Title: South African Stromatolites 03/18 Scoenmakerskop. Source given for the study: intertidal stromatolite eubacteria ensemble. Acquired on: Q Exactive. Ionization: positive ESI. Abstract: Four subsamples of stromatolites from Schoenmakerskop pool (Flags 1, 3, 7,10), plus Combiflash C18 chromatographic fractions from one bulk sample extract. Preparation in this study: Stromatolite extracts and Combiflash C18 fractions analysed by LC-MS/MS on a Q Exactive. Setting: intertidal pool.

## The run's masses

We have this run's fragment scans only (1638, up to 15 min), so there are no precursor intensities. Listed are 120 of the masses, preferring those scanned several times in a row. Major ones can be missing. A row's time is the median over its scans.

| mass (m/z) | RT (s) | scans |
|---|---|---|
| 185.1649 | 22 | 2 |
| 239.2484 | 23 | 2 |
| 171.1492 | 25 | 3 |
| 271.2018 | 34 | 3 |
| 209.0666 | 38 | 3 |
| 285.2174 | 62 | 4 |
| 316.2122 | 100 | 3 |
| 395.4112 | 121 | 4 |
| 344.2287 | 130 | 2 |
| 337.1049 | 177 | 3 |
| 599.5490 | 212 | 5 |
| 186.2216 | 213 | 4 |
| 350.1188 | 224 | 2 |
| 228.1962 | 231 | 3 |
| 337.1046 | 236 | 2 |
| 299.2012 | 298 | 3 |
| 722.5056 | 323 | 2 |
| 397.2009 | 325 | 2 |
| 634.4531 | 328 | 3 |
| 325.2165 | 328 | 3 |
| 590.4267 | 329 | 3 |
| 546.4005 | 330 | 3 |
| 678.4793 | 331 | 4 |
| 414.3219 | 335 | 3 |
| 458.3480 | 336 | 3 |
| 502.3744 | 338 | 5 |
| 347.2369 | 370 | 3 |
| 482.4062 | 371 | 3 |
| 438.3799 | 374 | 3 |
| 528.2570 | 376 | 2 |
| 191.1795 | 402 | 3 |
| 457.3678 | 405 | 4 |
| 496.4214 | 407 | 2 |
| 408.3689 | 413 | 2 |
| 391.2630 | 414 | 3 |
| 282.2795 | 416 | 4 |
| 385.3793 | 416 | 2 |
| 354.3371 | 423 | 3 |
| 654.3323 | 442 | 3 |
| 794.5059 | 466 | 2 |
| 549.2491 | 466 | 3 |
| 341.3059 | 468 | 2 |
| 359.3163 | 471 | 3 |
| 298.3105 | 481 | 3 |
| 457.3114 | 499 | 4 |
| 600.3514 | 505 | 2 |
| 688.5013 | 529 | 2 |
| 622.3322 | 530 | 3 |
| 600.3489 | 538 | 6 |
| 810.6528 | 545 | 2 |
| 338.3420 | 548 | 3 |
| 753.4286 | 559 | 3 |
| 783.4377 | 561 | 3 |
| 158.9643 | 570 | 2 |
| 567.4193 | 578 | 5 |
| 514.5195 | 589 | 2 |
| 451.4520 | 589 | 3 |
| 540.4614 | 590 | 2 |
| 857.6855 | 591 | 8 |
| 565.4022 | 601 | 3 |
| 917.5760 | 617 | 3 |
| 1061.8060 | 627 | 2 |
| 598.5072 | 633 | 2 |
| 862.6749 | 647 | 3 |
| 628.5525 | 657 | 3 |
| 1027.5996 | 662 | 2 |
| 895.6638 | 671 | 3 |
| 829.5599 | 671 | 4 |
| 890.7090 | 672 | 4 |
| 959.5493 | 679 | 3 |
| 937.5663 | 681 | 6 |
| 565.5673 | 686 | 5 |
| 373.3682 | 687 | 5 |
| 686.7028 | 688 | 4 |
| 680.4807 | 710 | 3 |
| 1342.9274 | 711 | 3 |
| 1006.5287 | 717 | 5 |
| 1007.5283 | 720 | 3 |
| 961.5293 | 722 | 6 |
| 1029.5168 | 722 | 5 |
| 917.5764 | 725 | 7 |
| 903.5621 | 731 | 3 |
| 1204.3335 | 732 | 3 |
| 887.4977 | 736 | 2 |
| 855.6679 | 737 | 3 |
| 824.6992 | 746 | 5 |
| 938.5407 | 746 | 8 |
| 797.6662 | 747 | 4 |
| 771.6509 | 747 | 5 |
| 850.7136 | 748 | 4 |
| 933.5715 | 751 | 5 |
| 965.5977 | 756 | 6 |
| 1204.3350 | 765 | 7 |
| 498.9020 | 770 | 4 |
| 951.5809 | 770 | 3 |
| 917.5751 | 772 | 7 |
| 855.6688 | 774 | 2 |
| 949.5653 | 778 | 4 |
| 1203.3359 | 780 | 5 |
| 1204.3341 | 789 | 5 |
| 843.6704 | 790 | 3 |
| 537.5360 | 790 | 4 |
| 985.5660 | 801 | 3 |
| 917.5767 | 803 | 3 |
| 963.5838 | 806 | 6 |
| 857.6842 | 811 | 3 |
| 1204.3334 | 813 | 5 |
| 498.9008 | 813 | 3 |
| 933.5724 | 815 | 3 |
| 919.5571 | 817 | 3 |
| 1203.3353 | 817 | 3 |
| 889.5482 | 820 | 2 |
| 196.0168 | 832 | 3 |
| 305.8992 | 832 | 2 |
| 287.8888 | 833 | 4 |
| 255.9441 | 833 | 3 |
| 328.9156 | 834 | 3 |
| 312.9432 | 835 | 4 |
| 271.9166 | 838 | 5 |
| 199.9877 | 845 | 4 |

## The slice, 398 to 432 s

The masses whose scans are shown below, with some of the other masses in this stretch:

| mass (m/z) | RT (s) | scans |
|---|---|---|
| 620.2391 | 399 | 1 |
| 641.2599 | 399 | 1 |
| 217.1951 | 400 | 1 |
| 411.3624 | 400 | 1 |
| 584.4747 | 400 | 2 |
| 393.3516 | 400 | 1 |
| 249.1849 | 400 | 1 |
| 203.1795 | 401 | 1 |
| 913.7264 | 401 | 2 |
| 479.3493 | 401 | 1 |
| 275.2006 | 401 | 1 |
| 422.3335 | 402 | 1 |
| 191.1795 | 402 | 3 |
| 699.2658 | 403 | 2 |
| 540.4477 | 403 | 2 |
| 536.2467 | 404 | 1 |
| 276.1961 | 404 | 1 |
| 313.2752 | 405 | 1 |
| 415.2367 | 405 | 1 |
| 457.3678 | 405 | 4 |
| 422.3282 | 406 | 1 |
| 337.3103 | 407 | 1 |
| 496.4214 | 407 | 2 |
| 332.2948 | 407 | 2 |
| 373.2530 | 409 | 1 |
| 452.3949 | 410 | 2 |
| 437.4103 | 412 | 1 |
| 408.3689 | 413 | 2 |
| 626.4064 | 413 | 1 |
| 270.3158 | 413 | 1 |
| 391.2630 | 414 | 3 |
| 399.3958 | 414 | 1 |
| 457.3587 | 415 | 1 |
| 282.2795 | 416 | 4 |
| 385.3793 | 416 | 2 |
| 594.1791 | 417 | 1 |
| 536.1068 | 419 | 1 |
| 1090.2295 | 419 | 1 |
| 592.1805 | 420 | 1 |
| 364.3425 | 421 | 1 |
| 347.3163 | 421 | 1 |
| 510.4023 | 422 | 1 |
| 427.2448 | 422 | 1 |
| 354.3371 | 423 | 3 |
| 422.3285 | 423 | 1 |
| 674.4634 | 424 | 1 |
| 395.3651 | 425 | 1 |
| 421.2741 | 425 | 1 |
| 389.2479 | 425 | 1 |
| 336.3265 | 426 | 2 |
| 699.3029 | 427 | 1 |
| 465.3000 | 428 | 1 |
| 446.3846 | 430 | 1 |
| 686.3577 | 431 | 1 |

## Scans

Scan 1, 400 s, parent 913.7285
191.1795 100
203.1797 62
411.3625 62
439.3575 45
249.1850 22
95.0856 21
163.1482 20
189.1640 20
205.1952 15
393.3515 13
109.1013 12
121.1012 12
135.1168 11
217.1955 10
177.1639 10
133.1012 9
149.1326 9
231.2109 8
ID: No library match. No confident formula. Fragments with one fitting formula: 163.1482 C12H19+, 149.1326 C11H17+, 135.1168 C10H15+, 133.1012 C10H13+, 121.1012 C9H13+, 109.1013 C8H13+, 95.0856 C7H11+.

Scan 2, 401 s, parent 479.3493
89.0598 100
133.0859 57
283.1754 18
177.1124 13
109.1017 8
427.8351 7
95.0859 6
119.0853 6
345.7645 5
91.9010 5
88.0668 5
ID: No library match. Formula candidates: C25H52O6P+, score 0.46. Fragments with one fitting formula: 133.0859 C6H13O3+, 119.0853 C9H11+, 109.1017 C8H13+, 95.0859 C7H11+, 89.0598 C4H9O2+.

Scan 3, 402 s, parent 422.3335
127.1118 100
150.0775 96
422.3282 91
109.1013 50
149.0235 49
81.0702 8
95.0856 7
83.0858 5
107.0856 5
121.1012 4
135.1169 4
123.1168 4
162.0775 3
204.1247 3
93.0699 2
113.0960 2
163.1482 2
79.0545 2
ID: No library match. No confident formula. Fragments with one fitting formula: 150.0775 C6H8N5+, 127.1118 C8H15O+, 109.1013 C8H13+, 95.0856 C7H11+, 81.0702 C6H9+.

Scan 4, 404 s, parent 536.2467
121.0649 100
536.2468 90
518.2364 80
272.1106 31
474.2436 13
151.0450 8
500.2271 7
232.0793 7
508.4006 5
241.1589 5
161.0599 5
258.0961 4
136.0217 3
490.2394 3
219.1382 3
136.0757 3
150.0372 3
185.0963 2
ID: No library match. Formula candidates: C23H42N3O7S2+, score 0.15. Losses from the precursor: H2O to 518.2364. Fragments with one fitting formula: 121.0649 C8H9O+.

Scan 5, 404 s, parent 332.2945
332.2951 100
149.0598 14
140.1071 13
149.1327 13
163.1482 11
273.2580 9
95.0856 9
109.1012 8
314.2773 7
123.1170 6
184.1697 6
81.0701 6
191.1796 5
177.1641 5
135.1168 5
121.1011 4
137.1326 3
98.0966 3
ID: C22H38NO+; most likely C22H37NO as [M+H]+. No structure assigned.
Annotated peaks: 81.0701 C6H9+; 95.0856 C7H11+; 98.0966 C6H12N+; 109.1012 C8H13+; 121.1011 C9H13+; 123.1170 C9H15+; 135.1168 C10H15+; 137.1326 C10H17+; 140.1071 C8H14NO+; 149.1327 C11H17+; 163.1482 C12H19+; 177.1641 C13H21+; 184.1697 C11H22NO+; 191.1796 C14H23+; 273.2580 C20H33+ loss of C2H5NO; 332.2951 C22H38NO+ precursor
Chance of each structure for C22H37NO [M+H]+: CC(=O)NCC=C(C)CCC=C(C)CCC=C(C)CCC=C(C)C 18%; not listed 82%

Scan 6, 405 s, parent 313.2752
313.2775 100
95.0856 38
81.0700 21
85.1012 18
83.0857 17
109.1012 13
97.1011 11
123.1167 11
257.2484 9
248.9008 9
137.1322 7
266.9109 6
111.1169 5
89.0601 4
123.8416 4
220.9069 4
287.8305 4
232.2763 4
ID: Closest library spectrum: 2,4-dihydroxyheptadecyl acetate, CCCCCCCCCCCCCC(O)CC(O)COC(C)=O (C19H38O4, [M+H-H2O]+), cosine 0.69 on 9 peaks; too weak to name it. Formula candidates: C19H37O3+, score 0.36. Fragments with one fitting formula: 137.1322 C10H17+, 123.1167 C9H15+, 111.1169 C8H15+, 109.1012 C8H13+, 97.1011 C7H13+, 95.0856 C7H11+, 89.0601 C4H9O2+, 85.1012 C6H13+, 83.0857 C6H11+, 81.0700 C6H9+.

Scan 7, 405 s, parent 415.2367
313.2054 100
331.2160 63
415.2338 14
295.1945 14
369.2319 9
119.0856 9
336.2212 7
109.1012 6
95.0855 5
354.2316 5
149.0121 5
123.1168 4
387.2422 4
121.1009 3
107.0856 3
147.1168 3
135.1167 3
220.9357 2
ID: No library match. No confident formula. Fragments with one fitting formula: 119.0856 C9H11+, 109.1012 C8H13+, 95.0855 C7H11+.

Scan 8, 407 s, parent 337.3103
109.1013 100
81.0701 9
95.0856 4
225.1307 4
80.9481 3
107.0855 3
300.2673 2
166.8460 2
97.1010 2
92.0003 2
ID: C22H41O2+; most likely C22H40O2 as [M+H]+. No structure assigned.
Annotated peaks: 81.0701 C6H9+; 109.1013 C8H13+

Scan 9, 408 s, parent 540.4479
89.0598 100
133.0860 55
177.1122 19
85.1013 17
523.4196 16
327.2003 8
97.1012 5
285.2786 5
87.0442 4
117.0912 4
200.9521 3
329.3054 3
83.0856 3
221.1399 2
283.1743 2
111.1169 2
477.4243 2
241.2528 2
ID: [M+NH4]+ of C28H58O8; a weak lead is CCCCCCCCCCCCCCOCCOCCOCCOCCOCCOCCOCCO or something close to it.
Annotated peaks: 85.1013 C6H13+; 87.0442 C4H7O2+; 97.1012 C7H13+; 285.2786 C18H37O2+; 523.4196 C28H59O8+ loss of NH3

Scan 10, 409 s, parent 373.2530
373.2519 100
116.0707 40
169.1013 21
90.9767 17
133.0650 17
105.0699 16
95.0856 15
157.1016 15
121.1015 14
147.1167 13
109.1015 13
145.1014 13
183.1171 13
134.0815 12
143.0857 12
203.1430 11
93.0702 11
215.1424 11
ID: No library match. No confident formula. Fragments with one fitting formula: 169.1013 C13H13+, 157.1016 C12H13+, 147.1167 C11H15+, 145.1014 C11H13+, 143.0857 C11H11+, 134.0815 C5H12NO3+, 121.1015 C9H13+, 116.0707 C5H10NO2+, 109.1015 C8H13+, 105.0699 C8H9+, 95.0856 C7H11+, 93.0702 C7H9+.

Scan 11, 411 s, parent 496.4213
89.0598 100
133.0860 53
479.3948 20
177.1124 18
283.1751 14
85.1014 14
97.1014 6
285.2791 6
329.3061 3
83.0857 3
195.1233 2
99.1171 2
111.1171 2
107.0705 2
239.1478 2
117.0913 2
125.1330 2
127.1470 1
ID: [M+NH4]+ of C26H54O7; a weak lead is 3,6,9,12,15,18-Hexaoxadotriacontan-1-ol, CCCCCCCCCCCCCCOCCOCCOCCOCCOCCOCCO or something close to it. Class: Organooxygen compounds.
Annotated peaks: 85.1014 C6H13+; 97.1014 C7H13+; 283.1751 C12H27O7+; 479.3948 C26H55O7+ loss of NH3

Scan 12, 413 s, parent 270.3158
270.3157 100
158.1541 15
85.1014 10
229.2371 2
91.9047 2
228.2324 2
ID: Composition C18H40N+; not identified further.

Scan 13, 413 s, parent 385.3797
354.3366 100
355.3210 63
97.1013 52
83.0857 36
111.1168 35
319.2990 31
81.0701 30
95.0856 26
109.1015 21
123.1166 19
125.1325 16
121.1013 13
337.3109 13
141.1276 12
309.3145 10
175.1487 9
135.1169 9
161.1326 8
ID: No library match. No confident formula. Losses from the precursor: CH5N to 354.3366. Fragments with one fitting formula: 161.1326 C12H17+, 141.1276 C9H17O+, 135.1169 C10H15+, 125.1325 C9H17+, 123.1166 C9H15+, 121.1013 C9H13+, 111.1168 C8H15+, 109.1015 C8H13+, 97.1013 C7H13+, 95.0856 C7H11+, 83.0857 C6H11+, 81.0701 C6H9+.

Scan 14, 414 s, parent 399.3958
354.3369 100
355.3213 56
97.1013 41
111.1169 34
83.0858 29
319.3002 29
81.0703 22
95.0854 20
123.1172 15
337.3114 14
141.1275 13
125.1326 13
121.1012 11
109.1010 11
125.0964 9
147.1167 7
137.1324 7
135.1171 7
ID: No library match. No confident formula. Losses from the precursor: C2H7N to 354.3369. Fragments with one fitting formula: 147.1167 C11H15+, 141.1275 C9H17O+, 137.1324 C10H17+, 135.1171 C10H15+, 125.1326 C9H17+, 125.0964 C8H13O+, 123.1172 C9H15+, 121.1012 C9H13+, 111.1169 C8H15+, 109.1010 C8H13+, 97.1013 C7H13+, 95.0854 C7H11+, 83.0858 C6H11+, 81.0703 C6H9+.

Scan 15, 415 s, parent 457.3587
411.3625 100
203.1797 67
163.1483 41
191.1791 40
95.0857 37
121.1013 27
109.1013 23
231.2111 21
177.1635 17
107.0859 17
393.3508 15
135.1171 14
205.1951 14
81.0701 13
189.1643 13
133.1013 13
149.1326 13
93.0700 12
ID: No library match. No confident formula. Fragments with one fitting formula: 163.1483 C12H19+, 149.1326 C11H17+, 135.1171 C10H15+, 133.1013 C10H13+, 121.1013 C9H13+, 109.1013 C8H13+, 107.0859 C8H11+, 95.0857 C7H11+, 93.0700 C7H9+, 81.0701 C6H9+.

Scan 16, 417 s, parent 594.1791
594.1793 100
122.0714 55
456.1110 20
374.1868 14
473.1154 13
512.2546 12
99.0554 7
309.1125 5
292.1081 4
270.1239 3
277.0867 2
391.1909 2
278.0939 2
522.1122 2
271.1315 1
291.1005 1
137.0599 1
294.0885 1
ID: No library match. No confident formula. Fragments with one fitting formula: 122.0714 C6H8N3+, 99.0554 C4H7N2O+.

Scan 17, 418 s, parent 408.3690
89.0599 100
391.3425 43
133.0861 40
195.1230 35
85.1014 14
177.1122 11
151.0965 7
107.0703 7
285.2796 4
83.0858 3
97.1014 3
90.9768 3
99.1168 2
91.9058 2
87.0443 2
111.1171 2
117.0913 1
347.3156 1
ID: [M+NH4]+ of C22H46O5; a weak lead is 2-[2-[2-(2-tetradecoxyethoxy)ethoxy]ethoxy]ethanol, CCCCCCCCCCCCCCOCCOCCOCCOCCO or something close to it. Class: Organooxygen compounds.
Annotated peaks: 85.1014 C6H13+; 107.0703 C4H11O3+; 151.0965 C6H15O4+; 195.1230 C8H19O5+; 391.3425 C22H47O5+ loss of NH3

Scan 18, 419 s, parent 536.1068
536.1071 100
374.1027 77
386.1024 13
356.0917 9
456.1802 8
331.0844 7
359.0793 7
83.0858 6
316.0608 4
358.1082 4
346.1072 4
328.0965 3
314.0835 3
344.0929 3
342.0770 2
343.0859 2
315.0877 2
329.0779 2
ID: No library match. Formula candidates: C27H19N3NaO8+, score 0.34. Fragments with one fitting formula: 83.0858 C6H11+.

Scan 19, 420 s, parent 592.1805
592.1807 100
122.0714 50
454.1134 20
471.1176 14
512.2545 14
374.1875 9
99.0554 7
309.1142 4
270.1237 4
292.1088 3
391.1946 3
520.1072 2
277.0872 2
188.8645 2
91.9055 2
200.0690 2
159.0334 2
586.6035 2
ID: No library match. No confident formula. Fragments with one fitting formula: 122.0714 C6H8N3+, 99.0554 C4H7N2O+.

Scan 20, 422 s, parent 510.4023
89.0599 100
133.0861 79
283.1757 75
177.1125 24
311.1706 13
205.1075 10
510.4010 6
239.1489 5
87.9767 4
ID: C26H56NO8+; most likely C26H52O8 as [M+NH4]+. No structure assigned.
Annotated peaks: 89.0599 C4H9O2+; 133.0861 C6H13O3+; 177.1125 C8H17O4+; 205.1075 C9H17O5+; 239.1489 C10H23O6+; 283.1757 C12H27O7+; 311.1706 C13H27O8+; 510.4010 C26H56NO8+ precursor

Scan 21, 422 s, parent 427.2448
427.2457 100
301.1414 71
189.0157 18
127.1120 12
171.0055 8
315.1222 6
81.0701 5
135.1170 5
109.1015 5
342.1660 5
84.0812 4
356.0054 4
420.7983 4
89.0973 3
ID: C24H36NaO5+; most likely C24H36O5 as [M+Na]+. No structure assigned.
Annotated peaks: 81.0701 C6H9+; 109.1015 C8H13+; 127.1120 C8H15O+; 135.1170 C10H15+; 189.0157 C8H6NaO4+; 301.1414 C16H22NaO4+; 427.2457 C24H36NaO5+ precursor
Chance of each structure for C24H36O5 [M+Na]+: 2-O-octanoyl 1-O-octyl benzene-1,2-dicarboxylate, CCCCCCCCOC(=O)c1ccccc1C(=O)OC(=O)CCCCCCC 11%; CCCCC(CC)COC(=O)c1ccccc1C(=O)OCC(CC)CCC(C)=O (in silico) 6%; not listed 83%

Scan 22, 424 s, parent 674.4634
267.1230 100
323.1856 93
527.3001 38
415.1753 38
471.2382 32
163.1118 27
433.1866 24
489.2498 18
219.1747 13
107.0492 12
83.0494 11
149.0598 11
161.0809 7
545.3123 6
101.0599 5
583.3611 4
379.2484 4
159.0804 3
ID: Likely CC(C)(C)c1cc(CCC(=O)OCC(CO)(CO)COC(=O)CCc2cc(C(C)(C)C)c(O)c(C(C)(C)C)c2)cc(C(C)(C)C)c1O (C39H60O8, [M+NH4]+). Class: Benzene and substituted derivatives.
Annotated peaks: 83.0494 C5H7O+; 101.0599 C5H9O2+; 107.0492 C7H7O+ hydroxybenzyl; 149.0598 C9H9O2+; 161.0809 C7H13O4+; 163.1118 C11H15O+; 219.1747 C15H23O+ from *Cc1cc(C(C)(C)C)c(O)c(C(C)(C)C)c1; 267.1230 C14H19O5+; 323.1856 C18H27O5+; 433.1866 C23H29O8+; 489.2498 C27H37O8+; 545.3123 C31H45O8+
Chance of each structure for C39H60O8 [M+NH4]+: CC(C)(C)c1cc(CCC(=O)OCC(CO)(CO)COC(=O)CCc2cc(C(C)(C)C)c(O)c(C(C)(C)C)c2)cc(C(C)(C)C)c1O 77%; not listed 23%

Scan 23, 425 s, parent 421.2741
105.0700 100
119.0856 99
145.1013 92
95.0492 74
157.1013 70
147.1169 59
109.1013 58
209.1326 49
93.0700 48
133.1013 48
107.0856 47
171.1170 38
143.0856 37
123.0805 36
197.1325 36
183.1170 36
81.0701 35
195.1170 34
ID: Best ion formula, uncertain: C28H37O3+.
Annotated peaks: 81.0701 C6H9+; 93.0700 C7H9+; 95.0492 C6H7O+; 105.0700 C8H9+; 107.0856 C8H11+; 109.1013 C8H13+; 119.0856 C9H11+; 123.0805 C8H11O+; 133.1013 C10H13+; 143.0856 C11H11+; 145.1013 C11H13+; 147.1169 C11H15+; 157.1013 C12H13+; 171.1170 C13H15+; 183.1170 C14H15+; 195.1170 C15H15+; 197.1325 C15H17+; 209.1326 C16H17+

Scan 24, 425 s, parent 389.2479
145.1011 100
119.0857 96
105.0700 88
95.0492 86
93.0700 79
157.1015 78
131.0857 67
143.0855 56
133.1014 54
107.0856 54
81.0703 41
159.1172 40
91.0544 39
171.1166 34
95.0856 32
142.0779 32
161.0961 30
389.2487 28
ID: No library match. Formula candidates: C27H33O2+, score 0.89. Under C27H33O2+: assigned ions: 171.1166 C13H15+, 161.0961 C11H13O+, 159.1172 C12H15+, 157.1015 C12H13+, 145.1011 C11H13+, 143.0855 C11H11+, 133.1014 C10H13+, 131.0857 C10H11+, 119.0857 C9H11+, 107.0856 C8H11+, 105.0700 C8H9+, 95.0856 C7H11+, 95.0492 C6H7O+, 93.0700 C7H9+, 91.0544 C7H7+, 81.0703 C6H9+.

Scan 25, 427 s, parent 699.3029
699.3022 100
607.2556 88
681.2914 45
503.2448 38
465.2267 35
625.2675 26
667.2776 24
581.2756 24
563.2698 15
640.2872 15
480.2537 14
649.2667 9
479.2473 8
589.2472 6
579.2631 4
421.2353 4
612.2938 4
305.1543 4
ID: C38H43N4O9+; most likely C38H42N4O9 as [M+H]+. No structure assigned.
Annotated peaks: 305.1543 C21H21O2+; 421.2353 C22H33N2O6+; 465.2267 C28H33O6+; 479.2473 C35H31N2+; 480.2537 C32H34NO3+; 607.2556 C35H35N4O6+ loss of C3H8O3; 625.2675 C35H37N4O7+ loss of C3H6O2; 649.2667 C37H37N4O7+; 667.2776 C37H39N4O8+ loss of CH4O; 681.2914 C38H41N4O8+ loss of H2O; 699.3022 C38H43N4O9+ precursor
Chance of each structure for C38H42N4O9 [M+H]+: COC(=O)CCc1c(CC(=O)OC)c2cc3nc(cc4nc(cc5[nH]c(cc1[nH]2)c(CCC(=O)OC)c5CC(=O)OC)C(C)=C4CO)C(C)=C3C 11%; COC(=O)CCc1c(CC(=O)OC)c2cc3nc(cc4nc(cc5[nH]c(cc1[nH]2)c(CCC(=O)OC)c5CC(=O)OC)C(CO)=C4C)C(C)=C3C 11%; COC(=O)CCC1=C(CC(=O)OC)c2cc3[nH]c(cc4nc(cc5[nH]c(cc1n2)c(CCC(=O)OC)c5CC(=O)OC)C(C)(C)C4=O)c(C)c3C 8%; C=CC1=C(C)C2=NC1=CC1=NC(=CC3=NC4=C(C5=NC(=C2)C(C)C5CCC(=O)OCC(O)CO)C(O)(C(=O)OC)OC(=O)C4=C3C)C(CC)C1C (in silico) 6%; COC(=O)CCC1=C(CC(=O)OC)c2cc3[nH]c(cc4nc(cc5[nH]c(cc1n2)c(CCC(=O)OC)c5CC(=O)OC)C(=O)C4(C)C)c(C)c3C 6%; not listed 58%

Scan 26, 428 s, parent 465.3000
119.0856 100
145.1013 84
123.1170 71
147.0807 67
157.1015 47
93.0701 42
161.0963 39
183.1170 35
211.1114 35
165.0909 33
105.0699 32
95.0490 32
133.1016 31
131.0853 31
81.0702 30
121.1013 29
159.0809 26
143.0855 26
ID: Best ion formula, uncertain: C30H41O4+.
Annotated peaks: 81.0702 C6H9+; 93.0701 C7H9+; 95.0490 C6H7O+; 105.0699 C8H9+; 119.0856 C9H11+; 121.1013 C9H13+; 123.1170 C9H15+; 131.0853 C10H11+; 133.1016 C10H13+; 143.0855 C11H11+; 145.1013 C11H13+; 147.0807 C10H11O+; 157.1015 C12H13+; 159.0809 C11H11O+; 161.0963 C11H13O+; 165.0909 C10H13O2+; 183.1170 C14H15+; 211.1114 C15H15O+

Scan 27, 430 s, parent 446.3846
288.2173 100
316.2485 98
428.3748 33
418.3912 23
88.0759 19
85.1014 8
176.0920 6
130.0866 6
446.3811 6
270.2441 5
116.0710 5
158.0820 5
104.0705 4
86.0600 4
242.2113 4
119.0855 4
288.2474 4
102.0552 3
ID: Best ion formula, uncertain: C25H52NO5+.
Annotated peaks: 85.1014 C6H13+; 86.0600 C4H8NO+; 88.0759 C4H10NO+; 104.0705 C4H10NO2+; 116.0710 C5H10NO2+; 130.0866 C6H12NO2+; 158.0820 C7H12NO3+; 176.0920 C7H14NO4+; 242.2113 C14H28NO2+; 270.2441 C16H32NO2+; 288.2173 C15H30NO4+; 316.2485 C17H34NO4+; 428.3748 C25H50NO4+ loss of H2O; 446.3811 C25H52NO5+ precursor

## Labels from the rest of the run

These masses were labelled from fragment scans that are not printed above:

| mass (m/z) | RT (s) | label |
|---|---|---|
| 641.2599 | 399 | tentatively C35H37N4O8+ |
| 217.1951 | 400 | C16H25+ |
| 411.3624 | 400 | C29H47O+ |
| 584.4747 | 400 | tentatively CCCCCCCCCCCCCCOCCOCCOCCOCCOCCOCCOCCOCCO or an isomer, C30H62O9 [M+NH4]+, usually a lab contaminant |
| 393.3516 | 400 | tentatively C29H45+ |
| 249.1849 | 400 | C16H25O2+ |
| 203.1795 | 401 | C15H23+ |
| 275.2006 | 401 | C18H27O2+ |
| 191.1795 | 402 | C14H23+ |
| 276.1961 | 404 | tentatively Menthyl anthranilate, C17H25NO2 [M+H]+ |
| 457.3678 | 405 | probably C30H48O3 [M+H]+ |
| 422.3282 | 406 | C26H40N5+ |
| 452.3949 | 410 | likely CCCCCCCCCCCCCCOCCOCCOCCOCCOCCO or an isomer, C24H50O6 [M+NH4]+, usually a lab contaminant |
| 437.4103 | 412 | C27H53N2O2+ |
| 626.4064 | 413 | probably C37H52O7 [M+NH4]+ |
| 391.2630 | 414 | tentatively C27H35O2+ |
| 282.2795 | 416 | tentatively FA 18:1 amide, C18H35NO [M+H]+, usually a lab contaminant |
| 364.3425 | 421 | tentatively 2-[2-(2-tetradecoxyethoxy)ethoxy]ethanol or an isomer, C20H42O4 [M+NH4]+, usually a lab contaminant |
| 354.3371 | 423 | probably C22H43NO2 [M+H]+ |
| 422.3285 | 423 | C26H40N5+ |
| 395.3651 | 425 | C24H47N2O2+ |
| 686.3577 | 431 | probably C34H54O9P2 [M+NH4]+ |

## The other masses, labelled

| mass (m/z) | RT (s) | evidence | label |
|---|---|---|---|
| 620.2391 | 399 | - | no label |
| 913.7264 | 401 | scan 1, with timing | probably [2M+H]+ of the molecule that gives 457.3678 (C30H48O3) |
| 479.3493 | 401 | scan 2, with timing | probably [M+Na]+ of the molecule that gives 457.3678 (C30H48O3) |
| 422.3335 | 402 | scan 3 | no label |
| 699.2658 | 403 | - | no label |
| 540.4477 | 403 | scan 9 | tentatively CCCCCCCCCCCCCCOCCOCCOCCOCCOCCOCCOCCO or an isomer, C28H58O8 [M+NH4]+, usually a lab contaminant |
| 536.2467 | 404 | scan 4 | no label |
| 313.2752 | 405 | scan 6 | no label |
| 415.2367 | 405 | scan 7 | no label |
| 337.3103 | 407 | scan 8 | probably C22H40O2 [M+H]+ |
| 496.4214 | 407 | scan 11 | tentatively 3,6,9,12,15,18-Hexaoxadotriacontan-1-ol or an isomer, C26H54O7 [M+NH4]+, usually a lab contaminant |
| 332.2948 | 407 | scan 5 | probably C22H37NO [M+H]+ |
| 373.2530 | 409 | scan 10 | no label |
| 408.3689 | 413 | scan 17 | tentatively 2-[2-[2-(2-tetradecoxyethoxy)ethoxy]ethoxy]ethanol or an isomer, C22H46O5 [M+NH4]+, usually a lab contaminant |
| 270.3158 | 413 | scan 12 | probably C18H40N+ |
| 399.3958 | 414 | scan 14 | no label |
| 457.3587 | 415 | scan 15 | no label |
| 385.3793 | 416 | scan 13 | no label |
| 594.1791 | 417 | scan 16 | no label |
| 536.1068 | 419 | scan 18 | no label |
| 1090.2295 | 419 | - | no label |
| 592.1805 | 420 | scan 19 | no label |
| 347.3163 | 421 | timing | probably [M+H]+ of the molecule that gives 364.3425 (tentatively 2-[2-(2-tetradecoxyethoxy)ethoxy]ethanol or an isomer), usually a lab contaminant |
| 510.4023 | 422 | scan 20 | probably C26H52O8 [M+NH4]+ |
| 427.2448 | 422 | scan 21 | probably C24H36O5 [M+Na]+ |
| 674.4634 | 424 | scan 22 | likely CC(C)(C)c1cc(CCC(=O)OCC(CO)(CO)COC(=O)CCc2cc(C(C)(C)C)c(O)c(C(C)(C)C)c2)cc(C(C)(C)C)c1O, C39H60O8 [M+NH4]+, usually a lab contaminant |
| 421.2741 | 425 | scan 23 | tentatively C28H37O3+ |
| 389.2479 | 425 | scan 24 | no label |
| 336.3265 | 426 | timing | probably [M+H-H2O]+ of the molecule that gives 354.3371 (C22H43NO2) |
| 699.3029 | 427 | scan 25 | probably C38H42N4O9 [M+H]+ |
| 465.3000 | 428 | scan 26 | tentatively C30H41O4+ |
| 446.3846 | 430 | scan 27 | tentatively C25H52NO5+ |

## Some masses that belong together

- At 405 s, 3 masses probably come from one molecule, C30H48O3: 457.3678 [M+H]+, 479.3493 [M+Na]+ and 913.7264 [2M+H]+.
- At 421 s, 2 masses probably come from one molecule, tentatively 2-[2-(2-tetradecoxyethoxy)ethoxy]ethanol or an isomer (C20H42O4), usually a lab contaminant: 364.3425 [M+NH4]+ and 347.3163 [M+H]+.
- At 423 s, 2 masses probably come from one molecule, C22H43NO2: 354.3371 [M+H]+ and 336.3265 [M+H-H2O]+.